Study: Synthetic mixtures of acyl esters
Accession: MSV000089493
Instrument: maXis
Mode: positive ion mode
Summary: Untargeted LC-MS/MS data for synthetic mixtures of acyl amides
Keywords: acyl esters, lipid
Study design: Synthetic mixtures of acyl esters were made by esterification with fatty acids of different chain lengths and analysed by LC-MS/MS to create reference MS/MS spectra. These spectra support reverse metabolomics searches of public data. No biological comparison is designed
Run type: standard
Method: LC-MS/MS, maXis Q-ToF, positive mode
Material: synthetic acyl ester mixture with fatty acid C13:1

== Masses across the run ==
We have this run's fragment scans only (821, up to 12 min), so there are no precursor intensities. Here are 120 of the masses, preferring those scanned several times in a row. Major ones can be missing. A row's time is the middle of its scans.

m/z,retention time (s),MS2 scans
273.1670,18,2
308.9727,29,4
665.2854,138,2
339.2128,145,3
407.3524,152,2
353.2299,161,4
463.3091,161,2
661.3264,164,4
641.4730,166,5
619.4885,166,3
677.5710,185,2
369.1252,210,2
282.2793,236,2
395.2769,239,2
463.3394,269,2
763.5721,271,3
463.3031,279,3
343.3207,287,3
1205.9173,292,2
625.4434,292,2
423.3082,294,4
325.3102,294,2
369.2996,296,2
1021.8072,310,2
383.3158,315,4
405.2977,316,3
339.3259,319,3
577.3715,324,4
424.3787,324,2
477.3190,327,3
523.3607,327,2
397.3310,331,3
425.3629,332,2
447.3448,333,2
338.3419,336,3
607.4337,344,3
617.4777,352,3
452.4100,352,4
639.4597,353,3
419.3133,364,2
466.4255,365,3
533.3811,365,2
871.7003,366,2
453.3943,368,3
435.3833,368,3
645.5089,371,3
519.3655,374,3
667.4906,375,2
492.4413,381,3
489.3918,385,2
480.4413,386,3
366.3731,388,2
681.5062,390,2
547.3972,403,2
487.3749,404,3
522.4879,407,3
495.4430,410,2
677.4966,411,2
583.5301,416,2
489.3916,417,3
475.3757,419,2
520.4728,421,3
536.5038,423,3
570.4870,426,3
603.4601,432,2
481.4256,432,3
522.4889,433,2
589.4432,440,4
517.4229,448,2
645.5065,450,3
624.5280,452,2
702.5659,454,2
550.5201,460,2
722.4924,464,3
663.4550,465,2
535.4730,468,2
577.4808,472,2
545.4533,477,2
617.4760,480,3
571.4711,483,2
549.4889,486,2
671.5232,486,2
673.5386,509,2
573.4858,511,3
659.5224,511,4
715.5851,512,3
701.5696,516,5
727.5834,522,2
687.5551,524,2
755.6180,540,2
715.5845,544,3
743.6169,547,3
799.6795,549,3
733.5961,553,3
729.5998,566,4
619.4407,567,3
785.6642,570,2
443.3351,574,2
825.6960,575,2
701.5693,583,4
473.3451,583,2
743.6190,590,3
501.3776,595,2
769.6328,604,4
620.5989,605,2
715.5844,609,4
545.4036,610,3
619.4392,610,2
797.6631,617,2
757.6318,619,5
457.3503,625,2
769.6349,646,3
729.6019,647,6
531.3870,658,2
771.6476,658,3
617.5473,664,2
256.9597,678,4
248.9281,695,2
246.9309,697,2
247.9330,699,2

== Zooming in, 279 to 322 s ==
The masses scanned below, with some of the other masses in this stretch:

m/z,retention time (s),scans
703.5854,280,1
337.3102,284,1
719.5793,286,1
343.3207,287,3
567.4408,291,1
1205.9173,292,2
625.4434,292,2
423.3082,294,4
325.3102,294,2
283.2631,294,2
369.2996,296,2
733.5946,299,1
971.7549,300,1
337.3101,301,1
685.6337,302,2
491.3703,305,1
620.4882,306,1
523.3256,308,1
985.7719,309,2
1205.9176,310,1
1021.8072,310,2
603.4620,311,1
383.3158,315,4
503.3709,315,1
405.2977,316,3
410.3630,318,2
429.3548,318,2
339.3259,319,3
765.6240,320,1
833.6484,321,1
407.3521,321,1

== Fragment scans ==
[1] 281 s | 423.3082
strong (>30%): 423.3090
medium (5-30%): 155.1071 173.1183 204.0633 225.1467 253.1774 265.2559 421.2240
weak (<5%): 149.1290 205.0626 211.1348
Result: Tentative composition C23H44NaO5+. A better scan would help confirm this.

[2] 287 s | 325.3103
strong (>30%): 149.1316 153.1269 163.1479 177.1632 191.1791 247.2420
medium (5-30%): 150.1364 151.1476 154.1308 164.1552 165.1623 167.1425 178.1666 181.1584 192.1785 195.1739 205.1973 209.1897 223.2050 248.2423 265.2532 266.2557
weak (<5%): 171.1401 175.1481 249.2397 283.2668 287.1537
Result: Peaks explained: 247.2420 C18H31+, 163.1479 C12H19+, 153.1269 C10H17O+, 149.1316 C11H17+. C21H41O2+; most likely C21H40O2 as [M+H]+. No structure assigned.

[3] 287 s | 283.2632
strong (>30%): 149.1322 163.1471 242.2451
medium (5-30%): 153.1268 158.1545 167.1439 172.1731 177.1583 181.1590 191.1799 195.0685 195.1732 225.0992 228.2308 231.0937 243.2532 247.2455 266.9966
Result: Assigned ions: 195.1732 C13H23O+, 181.1590 C12H21O+, 153.1268 C10H17O+, 149.1322 C11H17+. C18H35O2+; most likely C18H34O2 as [M+H]+. No structure assigned. Much of the strong signal is not assigned to this ion.

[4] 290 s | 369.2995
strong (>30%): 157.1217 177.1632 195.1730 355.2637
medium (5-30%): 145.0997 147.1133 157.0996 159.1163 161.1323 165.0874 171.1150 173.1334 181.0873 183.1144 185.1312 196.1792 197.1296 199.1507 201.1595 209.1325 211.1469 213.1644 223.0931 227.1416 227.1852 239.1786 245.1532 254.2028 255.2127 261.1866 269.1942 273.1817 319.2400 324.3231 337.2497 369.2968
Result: Fragment formulas: 195.1730 C13H23O+, 177.1632 C13H21+. Tentative composition C22H41O4+.

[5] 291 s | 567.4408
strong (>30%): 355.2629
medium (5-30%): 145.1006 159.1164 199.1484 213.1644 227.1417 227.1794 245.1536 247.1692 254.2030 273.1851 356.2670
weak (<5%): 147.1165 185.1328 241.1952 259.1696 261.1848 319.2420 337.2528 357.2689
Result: Small ions: 159.1164 C12H15+, 145.1006 C11H13+.

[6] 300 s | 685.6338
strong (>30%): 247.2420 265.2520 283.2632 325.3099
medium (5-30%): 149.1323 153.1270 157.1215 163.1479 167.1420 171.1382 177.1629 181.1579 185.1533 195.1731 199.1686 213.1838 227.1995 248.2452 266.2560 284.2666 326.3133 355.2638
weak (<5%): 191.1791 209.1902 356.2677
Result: Fragment formulas: 325.3099 C21H41O2+, 283.2632 C18H35O2+, 265.2520 C18H33O+, 247.2420 C18H31+, 199.1686 C12H23O2+, 153.1270 C10H17O+. The ion is C42H85O6+.

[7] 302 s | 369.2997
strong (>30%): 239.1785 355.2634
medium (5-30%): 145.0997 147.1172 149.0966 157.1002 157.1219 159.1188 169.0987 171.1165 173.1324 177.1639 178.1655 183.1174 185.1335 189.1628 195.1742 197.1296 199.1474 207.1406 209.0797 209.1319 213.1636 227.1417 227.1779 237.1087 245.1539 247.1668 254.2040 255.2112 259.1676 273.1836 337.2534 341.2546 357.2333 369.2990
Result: Fragment formulas: 199.1474 C15H19+, 177.1639 C13H21+, 173.1324 C13H17+, 157.1002 C12H13+. Tentative composition C22H41O4+. Much of the strong signal is not assigned to this ion.

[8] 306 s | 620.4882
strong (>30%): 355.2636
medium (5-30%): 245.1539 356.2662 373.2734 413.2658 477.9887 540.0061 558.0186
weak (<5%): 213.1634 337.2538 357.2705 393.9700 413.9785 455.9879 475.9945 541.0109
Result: Assigned product ions: 373.2734 C24H37O3+, 245.1539 C16H21O2+. Tentative composition C37H66NO6+. Much of the strong signal is not assigned to this ion.

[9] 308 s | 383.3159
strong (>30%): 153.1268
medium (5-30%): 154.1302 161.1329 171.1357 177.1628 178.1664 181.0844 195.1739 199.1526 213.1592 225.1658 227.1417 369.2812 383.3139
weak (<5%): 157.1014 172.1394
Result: [M+H]+ of C23H42O4; a weak lead is 3-[(Z)-dodec-5-enoyl]oxyundecanoic acid, CCCCCCC=CCCCC(=O)OC(CCCCCCCC)CC(=O)O or something close to it. A better scan would help confirm this.
Candidates for C23H42O4 [M+H]+, with the chance of each: 3-[(Z)-dodec-5-enoyl]oxyundecanoic acid, CCCCCCC=CCCCC(=O)OC(CCCCCCCC)CC(=O)O: 0.36; 3-undec-10-enoyloxydodecanoic acid, C=CCCCCCCCCC(=O)OC(CCCCCCCCC)CC(=O)O: 0.07; none of these: 0.57

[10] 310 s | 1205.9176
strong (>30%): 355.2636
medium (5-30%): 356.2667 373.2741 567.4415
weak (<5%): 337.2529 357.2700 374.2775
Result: The ion is C74H125O12+. This ion alone may not settle the call.

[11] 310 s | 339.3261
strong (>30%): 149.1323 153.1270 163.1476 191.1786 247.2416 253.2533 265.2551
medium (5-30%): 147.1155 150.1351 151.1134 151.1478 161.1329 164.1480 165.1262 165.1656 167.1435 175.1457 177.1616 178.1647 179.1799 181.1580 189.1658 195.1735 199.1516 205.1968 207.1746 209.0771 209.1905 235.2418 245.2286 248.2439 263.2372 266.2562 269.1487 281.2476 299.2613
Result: Peaks explained: 167.1435 C11H19O+, 163.1476 C12H19+, 153.1270 C10H17O+, 149.1323 C11H17+. C22H43O2+; most likely C22H42O2 as [M+H]+. No structure assigned.

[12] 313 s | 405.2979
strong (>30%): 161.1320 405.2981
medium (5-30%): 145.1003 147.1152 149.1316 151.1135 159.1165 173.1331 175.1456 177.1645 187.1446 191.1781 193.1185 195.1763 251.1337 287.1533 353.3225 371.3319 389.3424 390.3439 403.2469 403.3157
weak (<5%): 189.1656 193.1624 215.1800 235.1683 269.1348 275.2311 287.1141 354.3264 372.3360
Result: Comes out with scan 9, and together they fit one molecule, C23H42O4, as [M+H]+ there and [M+Na]+ here. So this ion is probably C23H42NaO4+.

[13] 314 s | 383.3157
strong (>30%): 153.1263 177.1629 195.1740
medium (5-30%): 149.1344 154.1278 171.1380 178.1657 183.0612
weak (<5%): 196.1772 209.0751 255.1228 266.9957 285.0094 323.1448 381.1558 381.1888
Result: Peaks explained: 195.1740 C13H23O+, 177.1629 C13H21+, 153.1263 C10H17O+. C23H43O4+; most likely C23H42O4 as [M+H]+. No structure assigned.

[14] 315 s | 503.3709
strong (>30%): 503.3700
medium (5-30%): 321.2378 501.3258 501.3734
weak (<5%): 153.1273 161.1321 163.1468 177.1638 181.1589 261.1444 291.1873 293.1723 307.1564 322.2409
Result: The ion is C29H52NaO5+. This ion alone may not settle the call.

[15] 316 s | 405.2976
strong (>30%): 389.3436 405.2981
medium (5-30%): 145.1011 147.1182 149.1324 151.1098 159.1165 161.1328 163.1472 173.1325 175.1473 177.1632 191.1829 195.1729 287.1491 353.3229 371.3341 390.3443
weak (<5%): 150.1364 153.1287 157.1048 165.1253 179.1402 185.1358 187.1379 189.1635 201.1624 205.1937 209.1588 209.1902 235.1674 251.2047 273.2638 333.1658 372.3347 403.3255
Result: Elutes with scan 9, and together they fit one molecule, C23H42O4, as [M+H]+ there and [M+Na]+ here. That would make the ion C23H42NaO4+.

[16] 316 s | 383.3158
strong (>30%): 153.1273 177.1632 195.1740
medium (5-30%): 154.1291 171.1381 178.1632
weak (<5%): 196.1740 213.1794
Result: Peaks explained: 177.1632 C13H21+, 153.1273 C10H17O+. C23H43O4+; most likely C23H42O4 as [M+H]+. No structure assigned.

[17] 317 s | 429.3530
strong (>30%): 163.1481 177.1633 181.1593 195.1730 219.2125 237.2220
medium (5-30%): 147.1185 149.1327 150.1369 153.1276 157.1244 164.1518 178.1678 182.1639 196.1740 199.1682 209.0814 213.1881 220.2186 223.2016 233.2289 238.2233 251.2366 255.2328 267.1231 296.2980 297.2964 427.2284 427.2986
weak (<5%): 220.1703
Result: Small ions: 163.1481 C12H19+, 149.1327 C11H17+.

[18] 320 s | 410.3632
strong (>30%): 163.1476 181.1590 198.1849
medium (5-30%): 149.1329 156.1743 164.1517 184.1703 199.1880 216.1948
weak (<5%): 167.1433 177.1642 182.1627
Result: C25H48NO3+; most likely C25H47NO3 as [M+H]+. No structure assigned.

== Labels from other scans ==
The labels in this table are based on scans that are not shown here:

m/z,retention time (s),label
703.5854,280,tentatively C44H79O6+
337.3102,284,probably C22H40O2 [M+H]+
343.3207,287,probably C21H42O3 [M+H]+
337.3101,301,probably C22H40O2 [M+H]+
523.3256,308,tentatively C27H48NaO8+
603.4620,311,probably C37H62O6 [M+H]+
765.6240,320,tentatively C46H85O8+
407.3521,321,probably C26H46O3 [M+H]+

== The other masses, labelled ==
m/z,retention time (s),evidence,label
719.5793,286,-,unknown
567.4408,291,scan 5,unknown
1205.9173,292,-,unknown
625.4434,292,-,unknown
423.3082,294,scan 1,tentatively C23H44NaO5+
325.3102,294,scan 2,probably C21H40O2 [M+H]+
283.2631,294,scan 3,probably C18H34O2 [M+H]+ (the spectrum may be mixed)
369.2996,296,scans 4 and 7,tentatively C22H41O4+
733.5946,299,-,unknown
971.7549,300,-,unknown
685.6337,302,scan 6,C42H85O6+
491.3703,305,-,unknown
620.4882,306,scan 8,tentatively C37H66NO6+ (the spectrum may be mixed)
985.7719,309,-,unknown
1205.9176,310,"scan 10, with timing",probably [2M+H]+ of the molecule that gives 603.4620 (C37H62O6)
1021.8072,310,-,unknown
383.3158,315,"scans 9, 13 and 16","tentatively 3-[(Z)-dodec-5-enoyl]oxyundecanoic acid or an isomer, C23H42O4 [M+H]+"
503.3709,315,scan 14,probably C29H52NaO5+
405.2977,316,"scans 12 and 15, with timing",probably [M+Na]+ of the molecule that gives 383.3158 (tentatively 3-[(Z)-dodec-5-enoyl]oxyundecanoic acid or an isomer)
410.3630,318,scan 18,probably C25H47NO3 [M+H]+
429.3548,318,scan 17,unknown
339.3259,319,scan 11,probably C22H42O2 [M+H]+
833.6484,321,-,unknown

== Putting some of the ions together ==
- At 311 s, 2 masses probably come from one molecule, C37H62O6: 603.4620 [M+H]+ and 1205.9176 [2M+H]+.
- At 315 s, 2 masses probably come from one molecule, tentatively 3-[(Z)-dodec-5-enoyl]oxyundecanoic acid or an isomer (C23H42O4): 383.3158 [M+H]+ and 405.2977 [M+Na]+.